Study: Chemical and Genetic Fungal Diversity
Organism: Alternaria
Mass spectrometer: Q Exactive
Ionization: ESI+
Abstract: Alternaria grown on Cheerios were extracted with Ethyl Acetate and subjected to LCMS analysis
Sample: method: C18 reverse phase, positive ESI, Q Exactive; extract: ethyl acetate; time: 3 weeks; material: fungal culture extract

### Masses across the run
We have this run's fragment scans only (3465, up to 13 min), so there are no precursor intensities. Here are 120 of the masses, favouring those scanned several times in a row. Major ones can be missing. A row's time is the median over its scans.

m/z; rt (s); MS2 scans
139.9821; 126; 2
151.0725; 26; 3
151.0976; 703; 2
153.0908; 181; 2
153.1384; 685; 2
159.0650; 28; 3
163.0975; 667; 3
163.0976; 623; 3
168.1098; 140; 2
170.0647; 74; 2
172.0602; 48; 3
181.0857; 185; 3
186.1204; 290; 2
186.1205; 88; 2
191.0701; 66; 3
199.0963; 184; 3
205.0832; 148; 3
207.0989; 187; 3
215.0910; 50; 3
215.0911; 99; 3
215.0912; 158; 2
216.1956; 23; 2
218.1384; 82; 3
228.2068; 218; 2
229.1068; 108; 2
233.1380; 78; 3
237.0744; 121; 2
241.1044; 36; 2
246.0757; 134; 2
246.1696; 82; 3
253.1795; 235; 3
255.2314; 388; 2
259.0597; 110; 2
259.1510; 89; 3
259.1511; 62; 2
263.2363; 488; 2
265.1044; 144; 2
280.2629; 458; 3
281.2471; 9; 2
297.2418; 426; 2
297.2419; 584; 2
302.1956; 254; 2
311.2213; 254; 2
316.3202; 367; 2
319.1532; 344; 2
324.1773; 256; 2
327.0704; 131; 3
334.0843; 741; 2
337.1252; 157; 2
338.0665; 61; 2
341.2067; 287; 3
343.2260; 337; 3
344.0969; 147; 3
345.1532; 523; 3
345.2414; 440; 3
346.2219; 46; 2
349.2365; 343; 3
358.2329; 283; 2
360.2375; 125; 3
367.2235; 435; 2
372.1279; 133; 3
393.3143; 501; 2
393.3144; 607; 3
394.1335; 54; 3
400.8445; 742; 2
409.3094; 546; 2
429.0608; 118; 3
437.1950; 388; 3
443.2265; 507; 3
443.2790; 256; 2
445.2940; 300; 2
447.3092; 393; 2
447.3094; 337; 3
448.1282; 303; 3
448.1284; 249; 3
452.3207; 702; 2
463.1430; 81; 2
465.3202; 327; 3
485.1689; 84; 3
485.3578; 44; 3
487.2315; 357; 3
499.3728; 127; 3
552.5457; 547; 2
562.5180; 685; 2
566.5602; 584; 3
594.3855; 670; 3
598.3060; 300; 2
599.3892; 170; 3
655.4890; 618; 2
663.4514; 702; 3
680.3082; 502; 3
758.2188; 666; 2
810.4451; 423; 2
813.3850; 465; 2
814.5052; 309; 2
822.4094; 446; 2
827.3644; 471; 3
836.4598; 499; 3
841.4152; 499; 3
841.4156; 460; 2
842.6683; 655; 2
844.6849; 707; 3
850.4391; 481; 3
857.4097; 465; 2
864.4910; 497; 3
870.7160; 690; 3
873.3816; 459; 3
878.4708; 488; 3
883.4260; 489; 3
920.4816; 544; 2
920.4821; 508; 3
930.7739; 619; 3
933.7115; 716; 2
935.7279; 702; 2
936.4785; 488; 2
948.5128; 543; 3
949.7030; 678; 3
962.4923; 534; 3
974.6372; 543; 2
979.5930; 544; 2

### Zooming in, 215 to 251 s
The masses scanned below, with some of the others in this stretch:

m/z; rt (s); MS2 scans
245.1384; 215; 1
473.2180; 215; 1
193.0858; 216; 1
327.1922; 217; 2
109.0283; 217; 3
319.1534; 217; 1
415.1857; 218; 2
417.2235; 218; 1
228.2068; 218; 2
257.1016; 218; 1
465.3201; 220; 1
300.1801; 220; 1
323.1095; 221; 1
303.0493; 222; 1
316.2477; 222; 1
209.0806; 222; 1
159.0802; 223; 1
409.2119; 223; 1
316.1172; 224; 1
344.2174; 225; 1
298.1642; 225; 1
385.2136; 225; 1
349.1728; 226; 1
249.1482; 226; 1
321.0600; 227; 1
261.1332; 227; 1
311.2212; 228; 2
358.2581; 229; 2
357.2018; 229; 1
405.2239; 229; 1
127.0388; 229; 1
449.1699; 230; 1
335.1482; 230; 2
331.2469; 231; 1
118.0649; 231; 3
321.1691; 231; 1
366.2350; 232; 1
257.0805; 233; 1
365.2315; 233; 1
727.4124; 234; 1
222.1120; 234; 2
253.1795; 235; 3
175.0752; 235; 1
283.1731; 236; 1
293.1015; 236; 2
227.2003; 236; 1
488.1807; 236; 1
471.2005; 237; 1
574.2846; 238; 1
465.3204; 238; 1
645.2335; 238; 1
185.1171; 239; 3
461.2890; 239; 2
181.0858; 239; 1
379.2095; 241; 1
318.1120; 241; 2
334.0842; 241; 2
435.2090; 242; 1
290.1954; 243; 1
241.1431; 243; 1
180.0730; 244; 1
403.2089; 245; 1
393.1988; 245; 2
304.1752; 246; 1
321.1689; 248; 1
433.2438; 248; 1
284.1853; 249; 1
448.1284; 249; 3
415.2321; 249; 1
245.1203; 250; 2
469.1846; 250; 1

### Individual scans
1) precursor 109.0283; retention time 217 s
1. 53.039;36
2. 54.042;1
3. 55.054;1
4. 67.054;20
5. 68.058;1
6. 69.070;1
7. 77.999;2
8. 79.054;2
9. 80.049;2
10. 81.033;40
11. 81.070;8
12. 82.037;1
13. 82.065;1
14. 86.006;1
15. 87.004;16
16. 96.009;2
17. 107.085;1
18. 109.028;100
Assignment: Neutral losses: CO to 81.033. Tentatively 5-Hydroxymethyl-2-furancarboxaldehyde, O=Cc1ccc(CO)o1 (C6H6O3, [M+H-H2O]+).
Candidates, with the chance of each:
- 5-Hydroxymethyl-2-furancarboxaldehyde, O=Cc1ccc(CO)o1 as [M+H-H2O]+, p=0.55
- 1,4-benzoquinone, O=C1C=CC(=O)C=C1 as [M+H]+, p=0.04
- something else, p=0.41

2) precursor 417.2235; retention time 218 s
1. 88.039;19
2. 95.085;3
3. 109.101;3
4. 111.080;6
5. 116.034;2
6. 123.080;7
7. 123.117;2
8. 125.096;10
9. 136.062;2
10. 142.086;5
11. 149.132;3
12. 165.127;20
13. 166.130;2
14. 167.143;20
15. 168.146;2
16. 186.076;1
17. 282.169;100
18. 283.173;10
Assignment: Tentative composition C22H34NaO6+. This scan alone may not settle the call. Much of the strong signal is not assigned to this ion.

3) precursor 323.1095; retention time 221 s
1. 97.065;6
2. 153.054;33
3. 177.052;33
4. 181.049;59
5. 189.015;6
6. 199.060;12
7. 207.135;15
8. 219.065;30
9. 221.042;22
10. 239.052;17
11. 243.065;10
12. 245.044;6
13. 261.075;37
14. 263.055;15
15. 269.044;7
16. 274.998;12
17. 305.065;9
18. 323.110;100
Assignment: C14H20NaO7+; most likely C14H20O7 as [M+Na]+. No structure assigned.

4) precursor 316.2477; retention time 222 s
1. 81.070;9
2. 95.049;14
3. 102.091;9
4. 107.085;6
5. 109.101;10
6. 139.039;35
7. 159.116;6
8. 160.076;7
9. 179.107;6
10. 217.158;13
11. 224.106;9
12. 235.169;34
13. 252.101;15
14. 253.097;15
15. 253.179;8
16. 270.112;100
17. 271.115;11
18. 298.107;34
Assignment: Assigned product ions: 235.169 C15H23O2+, 217.158 C15H21O+, 139.039 C7H7O3+, 95.049 C6H7O+. C17H34NO4+; most likely C17H30O4 as [M+NH4]+. No structure assigned. Much of the strong signal is not assigned to this ion.

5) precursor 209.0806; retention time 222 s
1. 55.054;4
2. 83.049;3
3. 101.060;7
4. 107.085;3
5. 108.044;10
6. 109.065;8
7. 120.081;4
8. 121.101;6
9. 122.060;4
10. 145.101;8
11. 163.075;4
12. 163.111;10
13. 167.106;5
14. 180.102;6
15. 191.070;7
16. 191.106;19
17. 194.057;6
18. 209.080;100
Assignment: Neutral losses: H2O to 191.070, CH2O2 to 163.075. Low-mass fragments fit 109.065 C7H9O+, 107.085 C8H11+, 101.060 C5H9O2+, 83.049 C5H7O+, 55.054 C4H7+.

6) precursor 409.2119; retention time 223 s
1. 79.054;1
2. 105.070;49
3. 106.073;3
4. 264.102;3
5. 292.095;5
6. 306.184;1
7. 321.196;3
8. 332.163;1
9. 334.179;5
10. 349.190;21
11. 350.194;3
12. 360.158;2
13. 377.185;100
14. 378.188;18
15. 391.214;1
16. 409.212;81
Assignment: Neutral losses: CH4O to 377.185, C2H4O2 to 349.190. Assigned product ions: 377.185 C23H25N2O3+, 349.190 C22H25N2O2+, 105.070 C8H9+. C24H29N2O4+; most likely C24H28N2O4 as [M+H]+. No structure assigned.

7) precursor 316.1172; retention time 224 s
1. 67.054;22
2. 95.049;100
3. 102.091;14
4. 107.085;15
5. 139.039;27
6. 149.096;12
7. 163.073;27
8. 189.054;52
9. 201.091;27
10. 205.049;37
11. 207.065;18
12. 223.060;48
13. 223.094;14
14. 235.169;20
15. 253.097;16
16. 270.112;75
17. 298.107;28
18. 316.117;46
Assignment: Reads as calcium adduct ion (CaC11H22N3O5+).

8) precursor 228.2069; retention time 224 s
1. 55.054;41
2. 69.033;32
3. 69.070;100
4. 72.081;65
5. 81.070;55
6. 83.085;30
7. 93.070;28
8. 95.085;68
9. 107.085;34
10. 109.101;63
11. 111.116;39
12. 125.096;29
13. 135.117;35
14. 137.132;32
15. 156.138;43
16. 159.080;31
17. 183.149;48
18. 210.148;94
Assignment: Neutral losses: C2H7N to 183.149. Tentative composition C12H26N3O+. This scan alone may not settle the call.

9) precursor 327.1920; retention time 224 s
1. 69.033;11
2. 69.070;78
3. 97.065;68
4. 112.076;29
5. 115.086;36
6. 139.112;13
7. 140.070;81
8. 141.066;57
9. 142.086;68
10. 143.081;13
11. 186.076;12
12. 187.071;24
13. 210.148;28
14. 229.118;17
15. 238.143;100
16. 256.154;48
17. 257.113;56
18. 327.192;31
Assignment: Low-mass fragments fit 142.086 C7H12NO2+, 141.066 C6H9N2O2+, 140.070 C7H10NO2+, 97.065 C6H9O+, 69.070 C5H9+. Ranked ion formulas (unconfirmed): C16H27N2O5+ 0.62. The first would be C16H26N2O5 as [M+H]+.

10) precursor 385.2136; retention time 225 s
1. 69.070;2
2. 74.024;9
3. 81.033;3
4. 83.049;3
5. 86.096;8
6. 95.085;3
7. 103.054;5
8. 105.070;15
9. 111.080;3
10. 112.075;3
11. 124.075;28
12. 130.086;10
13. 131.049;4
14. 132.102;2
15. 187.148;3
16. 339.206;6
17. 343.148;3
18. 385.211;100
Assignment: Low-mass fragments fit 130.086 C6H12NO2+, 124.075 C7H10NO+, 105.070 C8H9+, 86.096 C5H12N+, 74.024 C2H4NO2+. Often a marker: 86.096 (leucine or isoleucine immonium); isomers are possible. Ranked ion formulas (unconfirmed): C19H33N2O4S+ 0.10.

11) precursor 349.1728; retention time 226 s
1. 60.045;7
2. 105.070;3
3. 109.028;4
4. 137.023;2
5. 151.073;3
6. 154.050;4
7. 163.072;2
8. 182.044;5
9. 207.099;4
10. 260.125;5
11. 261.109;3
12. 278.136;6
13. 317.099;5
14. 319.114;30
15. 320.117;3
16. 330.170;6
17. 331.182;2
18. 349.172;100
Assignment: Ion formula C16H26N2NaO5+; adduct and structure open. This ion alone may not settle the call.

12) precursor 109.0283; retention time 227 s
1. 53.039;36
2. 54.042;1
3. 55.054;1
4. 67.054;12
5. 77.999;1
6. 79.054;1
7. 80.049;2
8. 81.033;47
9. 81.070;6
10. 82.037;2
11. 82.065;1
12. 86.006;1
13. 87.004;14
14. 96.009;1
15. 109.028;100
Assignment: Neutral losses: CO to 81.033. Peaks explained: 81.033 C5H5O+, 53.039 C4H5+. Tentatively 5-Hydroxymethyl-2-furancarboxaldehyde, O=Cc1ccc(CO)o1 (C6H6O3, [M+H-H2O]+).
Candidates, with the chance of each:
- 5-Hydroxymethyl-2-furancarboxaldehyde, O=Cc1ccc(CO)o1 as [M+H-H2O]+, p=0.55
- 1,4-benzoquinone, O=C1C=CC(=O)C=C1 as [M+H]+, p=0.04
- something else, p=0.41

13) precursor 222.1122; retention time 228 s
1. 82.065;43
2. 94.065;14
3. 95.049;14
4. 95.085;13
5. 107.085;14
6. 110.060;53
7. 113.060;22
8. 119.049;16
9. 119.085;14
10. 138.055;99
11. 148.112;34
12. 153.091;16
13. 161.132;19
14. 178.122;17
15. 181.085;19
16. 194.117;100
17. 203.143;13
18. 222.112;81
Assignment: Ion formula C12H16NO3+; adduct and structure open.

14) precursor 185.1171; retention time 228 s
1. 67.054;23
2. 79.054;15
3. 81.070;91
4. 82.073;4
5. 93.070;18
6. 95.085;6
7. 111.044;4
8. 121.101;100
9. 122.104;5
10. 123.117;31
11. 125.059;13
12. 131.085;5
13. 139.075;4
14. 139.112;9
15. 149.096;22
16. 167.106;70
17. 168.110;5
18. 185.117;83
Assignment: Fragment formulas: 167.106 C10H15O2+, 123.117 C9H15+, 81.070 C6H9+, 67.054 C5H7+. Ion formula C10H17O3+; adduct and structure open.

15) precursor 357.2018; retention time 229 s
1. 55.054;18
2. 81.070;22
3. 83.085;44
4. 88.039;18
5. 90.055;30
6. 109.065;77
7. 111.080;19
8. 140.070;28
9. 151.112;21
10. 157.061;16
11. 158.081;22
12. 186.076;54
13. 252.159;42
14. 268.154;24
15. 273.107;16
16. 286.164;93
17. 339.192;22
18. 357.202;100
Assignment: Neutral losses: H2O to 339.192. Tentative composition C17H29N2O6+. This scan alone may not settle the call.

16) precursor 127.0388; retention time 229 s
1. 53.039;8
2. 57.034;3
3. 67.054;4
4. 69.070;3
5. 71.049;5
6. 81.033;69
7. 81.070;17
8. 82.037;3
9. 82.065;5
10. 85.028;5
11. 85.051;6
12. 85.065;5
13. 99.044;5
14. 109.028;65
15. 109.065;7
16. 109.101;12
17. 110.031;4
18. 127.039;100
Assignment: Assigned ions: 109.028 C6H5O2+, 81.033 C5H5O+, 53.039 C4H5+. Ion formula C6H7O3+; adduct and structure open.

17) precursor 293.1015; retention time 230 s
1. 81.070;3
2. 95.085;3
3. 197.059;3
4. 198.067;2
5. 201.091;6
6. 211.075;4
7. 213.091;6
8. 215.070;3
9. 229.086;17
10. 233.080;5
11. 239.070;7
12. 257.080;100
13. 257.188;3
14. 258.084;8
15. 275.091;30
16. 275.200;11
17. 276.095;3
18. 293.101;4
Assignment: The precursor loses H2O (water) to 275.091, H4O2 (two waters) to 257.080. Level 3: C15H16O6 | [M+H]+ | Altenuene or isomer | COc1cc(O)c2c(c1)C1=CC(O)C(O)CC1(C)OC2=O. Belongs to Organoheterocyclic compounds > Benzopyrans.

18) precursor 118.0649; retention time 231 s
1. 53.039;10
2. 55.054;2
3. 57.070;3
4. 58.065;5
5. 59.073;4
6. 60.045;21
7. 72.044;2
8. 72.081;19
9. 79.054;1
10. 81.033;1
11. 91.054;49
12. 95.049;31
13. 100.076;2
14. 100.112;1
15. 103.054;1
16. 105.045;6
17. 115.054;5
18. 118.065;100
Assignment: Neutral losses: HCN to 91.054. Fragments: 91.054 C7H7+, 53.039 C4H5+. Ion formula C8H8N+; adduct and structure open.

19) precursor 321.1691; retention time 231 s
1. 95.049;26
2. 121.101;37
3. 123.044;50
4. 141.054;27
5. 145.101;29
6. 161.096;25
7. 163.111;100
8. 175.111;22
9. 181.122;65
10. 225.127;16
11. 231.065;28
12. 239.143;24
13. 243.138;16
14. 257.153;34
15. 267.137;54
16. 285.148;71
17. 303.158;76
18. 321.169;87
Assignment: C18H25O5+; most likely C18H24O5 as [M+H]+. No structure assigned.
Candidates for C18H24O5 [M+H]+, with the chance of each:
- CC12CCC3C(CCC4(O)C(O)C(=O)C=CC34O)C1CCC2=O, p=0.04
- Tricycloalternarene L, CC(CCC(=O)O)C1=CCC2(C)OC3=C(CC12)C(=O)CCC3O, p=0.03
- Tricycloalternarene a, CC(CCC(=O)O)C1=CCC2(C)OC3=C(CC12)C(=O)C(O)CC3, p=0.03
- something else, p=0.90

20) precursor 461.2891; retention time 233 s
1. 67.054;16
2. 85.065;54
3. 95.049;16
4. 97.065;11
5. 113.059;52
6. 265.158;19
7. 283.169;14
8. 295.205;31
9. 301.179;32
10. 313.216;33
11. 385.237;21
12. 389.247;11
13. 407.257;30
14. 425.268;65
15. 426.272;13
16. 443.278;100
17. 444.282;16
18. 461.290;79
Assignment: Ion formula C27H41O6+; adduct and structure open.

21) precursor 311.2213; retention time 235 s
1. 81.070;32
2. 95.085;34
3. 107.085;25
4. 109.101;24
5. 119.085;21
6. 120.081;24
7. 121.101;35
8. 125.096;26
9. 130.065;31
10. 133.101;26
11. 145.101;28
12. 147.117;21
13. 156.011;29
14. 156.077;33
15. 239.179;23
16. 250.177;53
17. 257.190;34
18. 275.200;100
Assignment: Neutral losses: 2 H2O to 275.200, 3 H2O to 257.190. Low-mass fragments fit 133.101 C10H13+, 130.065 C9H8N+, 125.096 C8H13O+, 95.085 C7H11+, 81.070 C6H9+. Often a marker: 130.065 (indole methylene); isomers are possible.

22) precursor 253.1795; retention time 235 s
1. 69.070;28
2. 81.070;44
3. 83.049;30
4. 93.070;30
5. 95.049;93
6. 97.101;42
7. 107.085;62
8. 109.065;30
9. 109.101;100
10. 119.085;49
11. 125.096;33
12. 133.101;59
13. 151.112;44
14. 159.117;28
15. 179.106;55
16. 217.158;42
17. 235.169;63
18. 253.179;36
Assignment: Ion formula C15H25O3+; adduct and structure open.

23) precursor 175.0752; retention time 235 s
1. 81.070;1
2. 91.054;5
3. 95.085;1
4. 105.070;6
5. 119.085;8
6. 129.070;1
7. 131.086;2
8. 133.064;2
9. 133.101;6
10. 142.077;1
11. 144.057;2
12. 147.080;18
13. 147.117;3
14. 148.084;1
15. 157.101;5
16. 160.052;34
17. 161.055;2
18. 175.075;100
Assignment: Ion formula C11H11O2+; adduct and structure open.
Candidates for C11H10O2 [M+H]+, with the chance of each:
- 4-Methoxy-1-naphthol, COc1ccc(O)c2ccccc12, p=0.37
- 8-Methoxynaphthalene-1-ol, COc1cccc2cccc(O)c12, p=0.06
- 5-methoxynaphthalen-1-ol, COc1cccc2c(O)cccc12, p=0.06
- something else, p=0.51

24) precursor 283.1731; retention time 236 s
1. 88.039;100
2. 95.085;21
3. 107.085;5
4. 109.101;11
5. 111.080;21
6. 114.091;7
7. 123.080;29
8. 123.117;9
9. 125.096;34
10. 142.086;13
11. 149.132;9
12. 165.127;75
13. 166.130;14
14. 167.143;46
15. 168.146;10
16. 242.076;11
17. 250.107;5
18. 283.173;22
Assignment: C15H24NO4+; most likely C15H23NO4 as [M+H]+. No structure assigned. The selected precursor is its M+1 isotope peak.

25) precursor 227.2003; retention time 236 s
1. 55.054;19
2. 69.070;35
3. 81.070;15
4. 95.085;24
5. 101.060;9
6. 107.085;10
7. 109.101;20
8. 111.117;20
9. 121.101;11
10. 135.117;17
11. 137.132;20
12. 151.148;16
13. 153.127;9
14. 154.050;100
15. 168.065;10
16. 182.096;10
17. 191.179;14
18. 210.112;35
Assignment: Neutral losses: 2 H2O to 191.179. Fragments: 109.101 C8H13+, 95.085 C7H11+, 69.070 C5H9+. C14H27O2+; most likely C14H26O2 as [M+H]+. No structure assigned.

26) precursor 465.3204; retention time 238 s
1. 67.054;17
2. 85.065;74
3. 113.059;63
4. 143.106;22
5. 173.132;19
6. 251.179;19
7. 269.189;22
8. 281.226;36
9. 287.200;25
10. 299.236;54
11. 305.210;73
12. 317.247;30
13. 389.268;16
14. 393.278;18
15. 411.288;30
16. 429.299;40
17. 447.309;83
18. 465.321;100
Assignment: Ion formula C27H45O6+; adduct and structure open. Class: Steroids and steroid derivatives.

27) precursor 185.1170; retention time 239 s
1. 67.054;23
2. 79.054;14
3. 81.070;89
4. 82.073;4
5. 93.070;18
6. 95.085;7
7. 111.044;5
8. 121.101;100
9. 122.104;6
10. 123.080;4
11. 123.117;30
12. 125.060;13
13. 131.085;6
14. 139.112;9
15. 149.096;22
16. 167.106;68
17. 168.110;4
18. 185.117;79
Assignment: Peaks explained: 167.106 C10H15O2+, 123.117 C9H15+, 81.070 C6H9+. C10H17O3+; most likely C10H16O3 as [M+H]+. No structure assigned.

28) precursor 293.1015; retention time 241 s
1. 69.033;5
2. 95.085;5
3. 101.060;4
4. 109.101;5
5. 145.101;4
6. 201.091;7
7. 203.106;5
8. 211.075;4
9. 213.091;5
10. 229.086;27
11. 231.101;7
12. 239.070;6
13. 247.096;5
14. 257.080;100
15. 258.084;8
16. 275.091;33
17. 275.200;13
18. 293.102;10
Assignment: Neutral losses: H2O (water) to 275.091, H4O2 (two waters) to 257.080. Tentative: Altenuene (C15H16O6, [M+H]+), COc1cc(O)c2c(c1)C1=CC(O)C(O)CC1(C)OC2=O, or a close isomer. Belongs to Organoheterocyclic compounds / Benzopyrans.

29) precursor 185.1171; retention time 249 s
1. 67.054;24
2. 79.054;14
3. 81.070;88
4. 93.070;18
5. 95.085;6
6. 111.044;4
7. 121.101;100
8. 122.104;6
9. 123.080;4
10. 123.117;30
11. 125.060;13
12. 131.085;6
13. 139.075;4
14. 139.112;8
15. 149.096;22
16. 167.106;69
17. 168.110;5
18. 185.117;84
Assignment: Ion formula C10H17O3+; adduct and structure open.

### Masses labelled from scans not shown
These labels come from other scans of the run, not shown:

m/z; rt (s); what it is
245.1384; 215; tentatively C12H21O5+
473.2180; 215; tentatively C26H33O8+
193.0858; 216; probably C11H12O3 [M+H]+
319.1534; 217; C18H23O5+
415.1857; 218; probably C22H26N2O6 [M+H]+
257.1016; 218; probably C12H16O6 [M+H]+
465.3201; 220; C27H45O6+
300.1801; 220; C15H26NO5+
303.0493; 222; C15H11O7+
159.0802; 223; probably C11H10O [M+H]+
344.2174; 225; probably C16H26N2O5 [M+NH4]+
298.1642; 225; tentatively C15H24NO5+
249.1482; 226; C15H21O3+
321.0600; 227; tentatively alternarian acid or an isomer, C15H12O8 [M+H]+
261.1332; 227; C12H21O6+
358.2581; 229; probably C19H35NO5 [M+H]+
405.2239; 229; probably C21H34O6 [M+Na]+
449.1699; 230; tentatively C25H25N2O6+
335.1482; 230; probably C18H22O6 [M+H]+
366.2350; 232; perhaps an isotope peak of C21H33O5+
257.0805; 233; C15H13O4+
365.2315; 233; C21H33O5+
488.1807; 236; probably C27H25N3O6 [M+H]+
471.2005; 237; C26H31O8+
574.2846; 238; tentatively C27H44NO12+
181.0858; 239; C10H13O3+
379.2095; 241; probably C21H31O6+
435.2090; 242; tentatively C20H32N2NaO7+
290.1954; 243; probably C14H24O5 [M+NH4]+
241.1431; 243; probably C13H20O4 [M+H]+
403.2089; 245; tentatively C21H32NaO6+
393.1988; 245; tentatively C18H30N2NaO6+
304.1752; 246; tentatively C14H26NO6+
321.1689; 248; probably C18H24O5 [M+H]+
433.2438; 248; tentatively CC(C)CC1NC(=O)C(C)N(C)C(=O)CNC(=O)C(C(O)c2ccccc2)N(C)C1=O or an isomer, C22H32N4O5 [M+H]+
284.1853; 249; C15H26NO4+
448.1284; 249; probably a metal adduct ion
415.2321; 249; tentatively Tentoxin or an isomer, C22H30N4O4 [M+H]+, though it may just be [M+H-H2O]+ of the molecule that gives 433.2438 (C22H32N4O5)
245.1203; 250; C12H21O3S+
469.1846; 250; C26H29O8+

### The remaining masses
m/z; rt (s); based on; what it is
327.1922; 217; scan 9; unknown
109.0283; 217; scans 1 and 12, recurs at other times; tentatively 5-Hydroxymethyl-2-furancarboxaldehyde, C6H6O3 [M+H-H2O]+ (perhaps background, or a peak's tail)
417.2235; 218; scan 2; tentatively C22H34NaO6+ (the spectrum may be mixed)
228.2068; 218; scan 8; tentatively C12H26N3O+
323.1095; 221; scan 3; probably C14H20O7 [M+Na]+
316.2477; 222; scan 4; probably C17H30O4 [M+NH4]+ (the spectrum may be mixed)
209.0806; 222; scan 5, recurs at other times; unknown (perhaps background, or a peak's tail)
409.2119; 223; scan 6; probably C24H28N2O4 [M+H]+
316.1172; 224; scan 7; probably a calcium adduct ion
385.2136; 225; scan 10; unknown
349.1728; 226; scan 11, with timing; probably [M+Na]+ of the molecule that gives 344.2174 (C16H26N2O5)
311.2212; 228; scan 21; unknown
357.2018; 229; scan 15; tentatively C17H29N2O6+
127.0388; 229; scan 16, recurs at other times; C6H7O3+ (perhaps background, or a peak's tail)
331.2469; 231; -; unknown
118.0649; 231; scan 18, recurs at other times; probably C8H8N+ (perhaps background, or a peak's tail)
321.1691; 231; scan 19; probably C18H24O5 [M+H]+
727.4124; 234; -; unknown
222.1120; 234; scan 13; C12H16NO3+
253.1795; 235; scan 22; C15H25O3+
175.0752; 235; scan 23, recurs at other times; C11H11O2+ (perhaps background, or a peak's tail)
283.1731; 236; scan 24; perhaps an isotope peak of C15H24NO4+
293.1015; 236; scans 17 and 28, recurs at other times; tentatively Altenuene or an isomer, C15H16O6 [M+H]+ (perhaps background, or a peak's tail)
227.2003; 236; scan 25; probably C14H26O2 [M+H]+
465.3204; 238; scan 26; C27H45O6+
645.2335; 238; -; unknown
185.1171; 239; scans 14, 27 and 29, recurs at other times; probably C10H16O3 [M+H]+ (perhaps background, or a peak's tail)
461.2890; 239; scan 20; C27H41O6+
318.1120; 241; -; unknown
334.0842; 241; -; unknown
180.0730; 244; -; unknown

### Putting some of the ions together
- At 225 s, 2 masses probably come from one molecule, C16H26N2O5: 344.2174 [M+NH4]+ and 349.1728 [M+Na]+.